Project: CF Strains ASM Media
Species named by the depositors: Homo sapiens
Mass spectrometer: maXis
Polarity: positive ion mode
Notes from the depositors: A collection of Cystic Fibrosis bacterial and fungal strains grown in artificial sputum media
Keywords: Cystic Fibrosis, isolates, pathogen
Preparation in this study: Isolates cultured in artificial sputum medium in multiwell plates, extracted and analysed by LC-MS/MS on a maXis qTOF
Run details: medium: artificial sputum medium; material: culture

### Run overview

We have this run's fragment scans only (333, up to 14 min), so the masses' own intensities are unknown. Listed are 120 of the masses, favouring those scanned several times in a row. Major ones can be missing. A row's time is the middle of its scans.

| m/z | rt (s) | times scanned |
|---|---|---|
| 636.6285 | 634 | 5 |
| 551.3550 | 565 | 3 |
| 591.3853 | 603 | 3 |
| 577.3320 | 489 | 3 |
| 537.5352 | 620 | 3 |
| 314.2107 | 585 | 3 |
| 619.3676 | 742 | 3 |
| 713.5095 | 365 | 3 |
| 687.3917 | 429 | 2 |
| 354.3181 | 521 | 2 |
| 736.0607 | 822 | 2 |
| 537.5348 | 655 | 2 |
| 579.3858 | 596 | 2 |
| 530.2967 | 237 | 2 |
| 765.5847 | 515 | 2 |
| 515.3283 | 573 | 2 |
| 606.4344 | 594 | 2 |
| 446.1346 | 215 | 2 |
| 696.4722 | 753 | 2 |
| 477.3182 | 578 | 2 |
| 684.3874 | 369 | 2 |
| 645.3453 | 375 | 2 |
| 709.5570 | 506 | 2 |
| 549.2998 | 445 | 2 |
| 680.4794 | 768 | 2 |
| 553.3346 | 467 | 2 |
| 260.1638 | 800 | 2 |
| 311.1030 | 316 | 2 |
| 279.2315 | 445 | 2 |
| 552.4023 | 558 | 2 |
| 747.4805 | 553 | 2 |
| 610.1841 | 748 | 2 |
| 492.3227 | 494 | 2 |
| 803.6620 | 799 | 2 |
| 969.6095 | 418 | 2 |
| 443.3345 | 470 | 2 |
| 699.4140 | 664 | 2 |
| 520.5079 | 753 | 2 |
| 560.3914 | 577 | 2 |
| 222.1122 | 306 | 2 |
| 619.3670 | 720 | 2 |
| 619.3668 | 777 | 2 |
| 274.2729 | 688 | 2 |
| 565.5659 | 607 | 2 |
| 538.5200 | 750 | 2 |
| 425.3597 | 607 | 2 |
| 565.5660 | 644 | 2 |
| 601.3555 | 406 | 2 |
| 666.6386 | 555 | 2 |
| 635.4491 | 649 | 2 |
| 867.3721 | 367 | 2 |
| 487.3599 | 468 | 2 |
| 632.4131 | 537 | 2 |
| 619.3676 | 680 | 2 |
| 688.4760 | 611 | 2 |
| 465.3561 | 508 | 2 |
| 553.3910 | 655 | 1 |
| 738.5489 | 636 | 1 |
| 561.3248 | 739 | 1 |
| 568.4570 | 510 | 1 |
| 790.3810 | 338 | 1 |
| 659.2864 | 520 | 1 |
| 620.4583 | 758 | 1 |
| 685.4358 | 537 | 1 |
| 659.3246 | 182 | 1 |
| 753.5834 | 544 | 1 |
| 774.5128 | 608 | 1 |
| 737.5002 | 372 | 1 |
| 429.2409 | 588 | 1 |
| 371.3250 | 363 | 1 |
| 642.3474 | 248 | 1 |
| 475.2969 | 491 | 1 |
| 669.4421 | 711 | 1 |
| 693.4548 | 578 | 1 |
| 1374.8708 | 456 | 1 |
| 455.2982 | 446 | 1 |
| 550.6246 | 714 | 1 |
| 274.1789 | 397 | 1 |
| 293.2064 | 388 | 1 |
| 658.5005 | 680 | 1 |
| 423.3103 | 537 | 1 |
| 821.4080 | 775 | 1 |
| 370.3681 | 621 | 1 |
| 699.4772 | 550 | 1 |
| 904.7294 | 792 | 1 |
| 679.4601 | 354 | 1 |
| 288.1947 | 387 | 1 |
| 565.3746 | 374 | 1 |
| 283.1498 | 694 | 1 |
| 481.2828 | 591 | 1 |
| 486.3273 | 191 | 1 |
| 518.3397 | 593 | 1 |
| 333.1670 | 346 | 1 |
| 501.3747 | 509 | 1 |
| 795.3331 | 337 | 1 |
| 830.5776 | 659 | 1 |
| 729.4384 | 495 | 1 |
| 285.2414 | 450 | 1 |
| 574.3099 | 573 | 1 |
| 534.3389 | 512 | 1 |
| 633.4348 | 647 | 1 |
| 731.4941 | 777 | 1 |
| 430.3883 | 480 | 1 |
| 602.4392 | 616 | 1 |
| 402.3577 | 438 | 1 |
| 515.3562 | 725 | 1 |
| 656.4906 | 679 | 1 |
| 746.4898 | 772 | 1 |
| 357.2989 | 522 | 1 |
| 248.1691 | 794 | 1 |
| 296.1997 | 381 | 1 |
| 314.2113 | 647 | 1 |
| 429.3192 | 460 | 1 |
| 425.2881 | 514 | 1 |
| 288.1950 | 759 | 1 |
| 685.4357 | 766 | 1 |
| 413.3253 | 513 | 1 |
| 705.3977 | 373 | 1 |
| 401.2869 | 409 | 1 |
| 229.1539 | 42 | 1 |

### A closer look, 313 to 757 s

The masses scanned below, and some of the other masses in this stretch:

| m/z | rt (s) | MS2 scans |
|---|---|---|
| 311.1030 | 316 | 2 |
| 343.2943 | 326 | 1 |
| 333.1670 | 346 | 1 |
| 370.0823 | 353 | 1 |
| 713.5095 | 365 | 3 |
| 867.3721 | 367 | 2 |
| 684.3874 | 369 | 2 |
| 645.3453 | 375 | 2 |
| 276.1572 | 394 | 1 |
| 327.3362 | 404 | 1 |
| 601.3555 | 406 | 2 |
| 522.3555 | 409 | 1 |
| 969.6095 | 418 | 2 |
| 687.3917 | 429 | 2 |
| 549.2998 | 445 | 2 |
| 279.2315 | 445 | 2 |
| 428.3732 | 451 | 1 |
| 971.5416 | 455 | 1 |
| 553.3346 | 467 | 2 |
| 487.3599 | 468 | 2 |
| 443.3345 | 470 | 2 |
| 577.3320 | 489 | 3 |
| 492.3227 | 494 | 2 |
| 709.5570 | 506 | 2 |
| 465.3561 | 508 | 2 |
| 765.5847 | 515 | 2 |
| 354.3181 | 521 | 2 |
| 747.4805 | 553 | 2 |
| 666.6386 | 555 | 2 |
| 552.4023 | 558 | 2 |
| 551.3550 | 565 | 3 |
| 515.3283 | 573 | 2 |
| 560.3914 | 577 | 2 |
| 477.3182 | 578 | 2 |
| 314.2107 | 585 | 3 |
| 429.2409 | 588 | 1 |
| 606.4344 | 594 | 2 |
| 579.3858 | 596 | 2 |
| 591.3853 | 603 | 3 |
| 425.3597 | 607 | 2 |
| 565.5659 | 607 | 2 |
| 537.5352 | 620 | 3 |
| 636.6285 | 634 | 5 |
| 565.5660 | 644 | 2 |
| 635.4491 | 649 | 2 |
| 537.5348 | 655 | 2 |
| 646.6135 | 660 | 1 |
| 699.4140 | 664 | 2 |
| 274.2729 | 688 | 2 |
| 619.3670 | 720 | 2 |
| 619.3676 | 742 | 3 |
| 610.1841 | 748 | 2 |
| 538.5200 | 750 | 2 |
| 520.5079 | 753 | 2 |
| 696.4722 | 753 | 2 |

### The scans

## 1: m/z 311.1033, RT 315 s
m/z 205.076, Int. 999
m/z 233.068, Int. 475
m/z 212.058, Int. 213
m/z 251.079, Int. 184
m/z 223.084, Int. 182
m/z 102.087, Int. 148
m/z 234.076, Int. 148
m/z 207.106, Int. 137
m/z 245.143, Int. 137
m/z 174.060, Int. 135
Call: Ion formula probably C17H15N2O4+. Estimated probability 0.59.
Peak assignments:
  205.076 C14H9N2+ (loss of C3H6O4)
  234.076 C12H12NO4+ (loss of C5H3N)

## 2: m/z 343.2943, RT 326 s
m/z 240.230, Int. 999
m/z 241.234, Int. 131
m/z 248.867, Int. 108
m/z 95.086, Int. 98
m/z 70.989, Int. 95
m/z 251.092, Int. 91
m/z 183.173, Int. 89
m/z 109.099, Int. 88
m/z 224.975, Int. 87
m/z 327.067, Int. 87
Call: Composition C19H39N2O3+; not identified further. Estimated probability 0.99.
Peak assignments:
  95.086 C7H11+
  183.173 C12H23O+ (loss of C7H16N2O2)
  240.230 C15H30NO+ (loss of C4H9NO2)

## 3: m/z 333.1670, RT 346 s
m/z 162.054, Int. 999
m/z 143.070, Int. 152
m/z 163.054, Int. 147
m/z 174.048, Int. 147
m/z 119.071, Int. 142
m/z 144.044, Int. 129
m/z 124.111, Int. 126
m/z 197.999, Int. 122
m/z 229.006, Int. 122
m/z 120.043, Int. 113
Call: Ion C17H26NaO5+, likely [M+Na]+ of C17H26O5; structure open. This ion alone may not settle the call. Estimated probability 0.75.
Peak assignments:
  119.071 C5H11O3+
  143.070 C7H11O3+ (loss of C10H15NaO2)

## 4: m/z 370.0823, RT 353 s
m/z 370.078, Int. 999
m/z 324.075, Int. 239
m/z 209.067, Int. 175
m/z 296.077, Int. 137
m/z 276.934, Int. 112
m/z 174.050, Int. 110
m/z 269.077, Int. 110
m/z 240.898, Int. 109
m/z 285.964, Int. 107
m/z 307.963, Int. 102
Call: Neutral losses: CH2O2 to 324.075. Candidate ion formulas, none certain: C16H15F3N3O2S+, score 0.87. Top candidate: [M+H]+ of C16H14F3N3O2S.

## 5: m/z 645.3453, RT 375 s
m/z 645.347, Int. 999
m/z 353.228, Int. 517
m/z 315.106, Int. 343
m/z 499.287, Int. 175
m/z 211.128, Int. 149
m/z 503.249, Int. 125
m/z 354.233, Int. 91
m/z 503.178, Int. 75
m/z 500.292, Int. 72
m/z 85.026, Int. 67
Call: Ion formula probably C30H54NaO13+. Estimated probability 0.83.
Peak assignments:
  85.026 C2H6NaO2+
  499.287 C24H44NaO9+ (loss of C6H10O4)
  645.347 C30H54NaO13+ (precursor)

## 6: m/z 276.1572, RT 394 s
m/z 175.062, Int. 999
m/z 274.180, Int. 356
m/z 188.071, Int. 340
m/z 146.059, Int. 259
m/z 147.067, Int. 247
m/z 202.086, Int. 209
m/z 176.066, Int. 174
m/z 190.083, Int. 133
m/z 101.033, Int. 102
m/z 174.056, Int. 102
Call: Ion C16H22NO3+, likely [M+H]+ of C16H21NO3; structure open. This scan alone may not settle the call. Estimated probability 0.87.
Peak assignments:
  174.056 C10H8NO2+ (loss of C6H14O)
  188.071 C11H10NO2+ (loss of C5H12O)
  202.086 C12H12NO2+ (loss of C4H10O)

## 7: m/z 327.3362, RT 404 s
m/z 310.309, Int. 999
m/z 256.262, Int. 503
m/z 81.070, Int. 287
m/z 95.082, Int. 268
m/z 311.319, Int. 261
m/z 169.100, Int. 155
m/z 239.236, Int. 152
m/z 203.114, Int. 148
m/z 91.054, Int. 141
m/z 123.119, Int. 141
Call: Ion C20H43N2O+, likely [M+H]+ of C20H42N2O; structure open. Estimated probability 0.98.
Peak assignments:
  81.070 C6H9+
  91.054 C7H7+
  239.236 C16H31O+ (loss of C4H12N2)
  256.262 C16H34NO+ (loss of C4H9N)
  310.309 C20H40NO+ (loss of NH3)
Possible structures for C20H42N2O [M+H]+ (probability):
  0.14 palmitoylputrescine, CCCCCCCCCCCCCCCC(=O)NCCCCN
  0.06 N-(2-aminoethyl)octadecanamide, CCCCCCCCCCCCCCCCCC(=O)NCCN
  0.03 4-amino-N-hexadecylbutanamide, CCCCCCCCCCCCCCCCNC(=O)CCCN
  0.77 not listed

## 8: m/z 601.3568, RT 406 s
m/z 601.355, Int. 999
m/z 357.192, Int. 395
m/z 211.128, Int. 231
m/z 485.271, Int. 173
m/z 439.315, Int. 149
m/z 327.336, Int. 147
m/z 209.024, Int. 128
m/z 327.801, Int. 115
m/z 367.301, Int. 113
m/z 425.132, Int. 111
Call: No annotation.

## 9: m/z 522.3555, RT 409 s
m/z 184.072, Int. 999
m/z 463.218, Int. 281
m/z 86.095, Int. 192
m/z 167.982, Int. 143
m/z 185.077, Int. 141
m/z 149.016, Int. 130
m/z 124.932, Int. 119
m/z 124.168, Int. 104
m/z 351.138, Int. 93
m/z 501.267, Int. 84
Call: Composition C26H53NO7P+; not identified further. Estimated probability 0.93.

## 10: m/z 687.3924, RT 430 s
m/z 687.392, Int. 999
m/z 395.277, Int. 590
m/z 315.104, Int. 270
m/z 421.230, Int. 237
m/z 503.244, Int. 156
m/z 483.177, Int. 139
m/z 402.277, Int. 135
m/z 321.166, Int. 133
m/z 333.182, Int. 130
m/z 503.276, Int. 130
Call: Ion formula probably C33H60NaO13+. This scan alone may not settle the call. Estimated probability 0.85.
Peak assignments:
  503.244 C22H40NaO11+ (loss of C11H20O2)
  687.392 C33H60NaO13+ (precursor)

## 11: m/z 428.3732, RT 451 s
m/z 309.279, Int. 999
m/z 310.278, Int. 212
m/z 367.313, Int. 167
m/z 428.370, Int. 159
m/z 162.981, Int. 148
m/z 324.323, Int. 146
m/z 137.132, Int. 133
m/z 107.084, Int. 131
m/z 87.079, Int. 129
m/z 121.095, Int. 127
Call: Composition C25H50NO4+; not identified further. Much of the strong signal is not assigned to this ion.

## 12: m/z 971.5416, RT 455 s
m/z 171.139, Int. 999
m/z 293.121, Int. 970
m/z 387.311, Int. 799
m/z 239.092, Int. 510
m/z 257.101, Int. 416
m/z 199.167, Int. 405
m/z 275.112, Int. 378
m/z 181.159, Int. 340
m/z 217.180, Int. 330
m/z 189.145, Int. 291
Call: By mass alone: 171.139 C10H19O2+.

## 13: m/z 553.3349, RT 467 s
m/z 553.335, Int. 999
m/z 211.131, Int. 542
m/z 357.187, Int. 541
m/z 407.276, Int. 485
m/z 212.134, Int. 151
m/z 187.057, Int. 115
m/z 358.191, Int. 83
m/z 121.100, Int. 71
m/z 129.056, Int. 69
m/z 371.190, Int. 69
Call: Ion C28H50NaO9+, likely [M+Na]+ of C28H50O9; structure open. This scan alone may not settle the call. Estimated probability 0.92.
Peak assignments:
  129.056 C6H9O3+
  187.057 C6H12NaO5+
  211.131 C10H20NaO3+
  357.187 C16H30NaO7+ (loss of C12H20O2)
  407.276 C22H40NaO5+ (loss of C6H10O4)
  553.335 C28H50NaO9+ (precursor)
Possible structures for C28H50O9 [M+Na]+ (probability):
  0.11 CCCCCCC=CCC(CC(=O)OC(CCCCCCC)CC(=O)O)OC1OC(C)C(O)C(O)C1O
  0.10 CCCCCCCC=CC(CC(=O)O)OC(=O)CC(CCCCCCC)OC1OC(C)C(O)C(O)C1O (in silico)
  0.79 not listed

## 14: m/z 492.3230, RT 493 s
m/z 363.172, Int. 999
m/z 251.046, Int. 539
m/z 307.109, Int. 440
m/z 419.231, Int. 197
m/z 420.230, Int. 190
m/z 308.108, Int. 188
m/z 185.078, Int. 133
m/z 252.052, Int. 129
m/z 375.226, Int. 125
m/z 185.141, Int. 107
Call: Ion formula probably C30H42N3O3+. Estimated probability 0.58.
Peak assignments:
  307.109 C18H15N2O3+ (loss of C12H27N)
  363.172 C22H23N2O3+ (loss of C8H19N)
  419.231 C26H31N2O3+ (loss of C4H11N)
  420.230 C25H30N3O3+ (loss of C5H12)

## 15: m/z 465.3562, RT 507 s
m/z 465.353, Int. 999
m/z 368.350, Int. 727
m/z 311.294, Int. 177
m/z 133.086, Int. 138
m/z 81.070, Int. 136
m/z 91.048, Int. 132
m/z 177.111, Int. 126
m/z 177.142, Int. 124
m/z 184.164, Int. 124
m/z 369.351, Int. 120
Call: By mass alone: 81.070 C6H9+.

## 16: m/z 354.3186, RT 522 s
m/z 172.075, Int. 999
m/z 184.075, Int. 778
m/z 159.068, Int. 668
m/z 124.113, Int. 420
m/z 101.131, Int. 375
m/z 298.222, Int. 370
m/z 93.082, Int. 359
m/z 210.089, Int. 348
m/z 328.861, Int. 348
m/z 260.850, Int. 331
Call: By mass alone: 124.113 C8H14N+, 101.131 C7H17+.

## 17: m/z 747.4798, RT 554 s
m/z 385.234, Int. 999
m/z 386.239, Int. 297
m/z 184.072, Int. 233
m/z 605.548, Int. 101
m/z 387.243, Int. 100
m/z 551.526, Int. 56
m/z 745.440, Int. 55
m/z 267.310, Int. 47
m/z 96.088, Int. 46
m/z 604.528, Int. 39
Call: Composition C44H68NaO8+; not identified further. Estimated probability 0.96. Likely class: Benzene and substituted derivatives.
Peak assignments:
  385.234 C22H34NaO4+

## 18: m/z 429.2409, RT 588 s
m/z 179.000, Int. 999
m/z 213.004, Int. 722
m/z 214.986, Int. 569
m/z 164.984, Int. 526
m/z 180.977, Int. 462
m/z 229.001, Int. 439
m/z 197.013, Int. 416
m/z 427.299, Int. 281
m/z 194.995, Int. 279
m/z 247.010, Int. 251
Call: Unassigned.

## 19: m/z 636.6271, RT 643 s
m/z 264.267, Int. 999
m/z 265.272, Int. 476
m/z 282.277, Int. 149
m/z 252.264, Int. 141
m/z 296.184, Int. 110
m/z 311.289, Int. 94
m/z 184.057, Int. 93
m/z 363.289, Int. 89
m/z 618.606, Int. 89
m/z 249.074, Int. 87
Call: Lipid: Cer 18:1;O2/23:0 (C41H81NO3, [M+H]+).
Peak assignments:
  264.267 C18H34N+
  282.277 C18H36NO+

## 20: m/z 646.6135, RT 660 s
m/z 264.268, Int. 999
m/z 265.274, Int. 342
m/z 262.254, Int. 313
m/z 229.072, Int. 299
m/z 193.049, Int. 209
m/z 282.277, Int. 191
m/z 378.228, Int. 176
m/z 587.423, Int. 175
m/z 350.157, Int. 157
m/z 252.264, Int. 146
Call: ceramide; Cer 42:3;O2; C42H79NO3; [M+H]+.
Peak assignments:
  262.254 C18H32N+
  264.268 C18H34N+

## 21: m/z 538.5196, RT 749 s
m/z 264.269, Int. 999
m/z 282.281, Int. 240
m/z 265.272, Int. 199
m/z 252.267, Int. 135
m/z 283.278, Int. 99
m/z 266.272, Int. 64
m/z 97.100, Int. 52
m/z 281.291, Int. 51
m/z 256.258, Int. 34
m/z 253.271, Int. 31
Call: Level 3: Cer 18:1;O2/16:0 | C34H67NO3 | [M+H]+.
Peak assignments:
  97.100 C7H13+
  252.267 C17H34N+
  264.269 C18H34N+
  282.281 C18H36NO+

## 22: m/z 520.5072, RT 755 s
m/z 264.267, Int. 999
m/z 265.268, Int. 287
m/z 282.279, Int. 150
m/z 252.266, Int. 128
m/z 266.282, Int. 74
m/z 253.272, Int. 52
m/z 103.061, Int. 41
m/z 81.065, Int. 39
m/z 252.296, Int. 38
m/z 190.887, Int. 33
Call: Comes out with scan 21, and the two masses fit one molecule, C34H67NO3, as [M+H]+ there and [M+H-H2O]+ here. Fragments are those of a ceramide. Mass fits Cer 18:1;O2/16:0, C34H67NO3, as [M+H-H2O]+.
Peak assignments:
  264.267 C18H34N+
  282.279 C18H36NO+

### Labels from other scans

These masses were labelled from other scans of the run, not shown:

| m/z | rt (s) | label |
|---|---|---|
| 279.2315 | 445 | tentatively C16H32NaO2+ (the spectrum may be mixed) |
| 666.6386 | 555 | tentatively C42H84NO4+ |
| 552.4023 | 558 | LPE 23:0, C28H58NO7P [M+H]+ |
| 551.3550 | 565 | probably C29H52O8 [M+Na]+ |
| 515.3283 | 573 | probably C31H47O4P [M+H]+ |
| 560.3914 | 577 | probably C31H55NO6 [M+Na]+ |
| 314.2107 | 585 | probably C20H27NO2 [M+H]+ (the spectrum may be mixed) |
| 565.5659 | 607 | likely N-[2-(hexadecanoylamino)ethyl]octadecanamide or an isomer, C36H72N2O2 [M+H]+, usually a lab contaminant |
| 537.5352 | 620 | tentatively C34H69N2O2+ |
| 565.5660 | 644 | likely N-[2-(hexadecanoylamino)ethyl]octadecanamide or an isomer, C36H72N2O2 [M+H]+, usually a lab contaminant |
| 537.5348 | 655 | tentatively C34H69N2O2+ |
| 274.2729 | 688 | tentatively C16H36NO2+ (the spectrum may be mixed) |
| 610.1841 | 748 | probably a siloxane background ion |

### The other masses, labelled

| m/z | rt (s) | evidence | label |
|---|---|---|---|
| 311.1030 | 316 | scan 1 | tentatively C17H15N2O4+ |
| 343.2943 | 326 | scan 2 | C19H39N2O3+ |
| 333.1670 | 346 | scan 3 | probably C17H26O5 [M+Na]+ |
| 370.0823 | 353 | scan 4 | unknown |
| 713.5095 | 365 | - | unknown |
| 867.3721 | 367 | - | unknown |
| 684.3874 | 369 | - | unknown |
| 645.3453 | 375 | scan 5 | tentatively C30H54NaO13+ |
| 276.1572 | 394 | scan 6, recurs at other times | probably C16H21NO3 [M+H]+ (perhaps background, or a peak's tail) |
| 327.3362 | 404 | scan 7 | probably C20H42N2O [M+H]+ |
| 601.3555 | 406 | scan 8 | unknown |
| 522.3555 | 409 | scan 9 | C26H53NO7P+ |
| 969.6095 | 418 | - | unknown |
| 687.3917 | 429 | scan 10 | tentatively C33H60NaO13+ |
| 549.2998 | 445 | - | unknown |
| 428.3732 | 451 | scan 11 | probably C25H50NO4+ (the spectrum may be mixed) |
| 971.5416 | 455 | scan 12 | unknown |
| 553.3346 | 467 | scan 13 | probably C28H50O9 [M+Na]+ |
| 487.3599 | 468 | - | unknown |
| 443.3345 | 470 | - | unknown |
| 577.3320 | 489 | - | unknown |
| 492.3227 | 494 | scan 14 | tentatively C30H42N3O3+ |
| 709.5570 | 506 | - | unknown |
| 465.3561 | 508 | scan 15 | unknown |
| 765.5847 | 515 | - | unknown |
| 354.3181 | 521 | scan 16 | unknown |
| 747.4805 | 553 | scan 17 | C44H68NaO8+ |
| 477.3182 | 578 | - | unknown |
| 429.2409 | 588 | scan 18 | unknown |
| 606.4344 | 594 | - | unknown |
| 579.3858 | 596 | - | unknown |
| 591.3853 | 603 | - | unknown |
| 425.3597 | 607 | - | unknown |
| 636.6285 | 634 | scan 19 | Cer 18:1;O2/23:0, C41H81NO3 [M+H]+ |
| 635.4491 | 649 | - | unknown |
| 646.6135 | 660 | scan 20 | Cer 42:3;O2, C42H79NO3 [M+H]+ |
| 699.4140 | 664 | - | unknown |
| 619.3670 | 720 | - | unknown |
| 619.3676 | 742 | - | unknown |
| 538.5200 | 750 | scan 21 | Cer 18:1;O2/16:0, C34H67NO3 [M+H]+ |
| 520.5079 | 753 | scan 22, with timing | probably [M+H-H2O]+ of the molecule that gives 538.5200 (Cer 18:1;O2/16:0) |
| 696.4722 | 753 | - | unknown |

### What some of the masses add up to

- At 750 s, 2 masses probably come from one molecule, Cer 18:1;O2/16:0 (C34H67NO3): 538.5200 [M+H]+ and 520.5079 [M+H-H2O]+.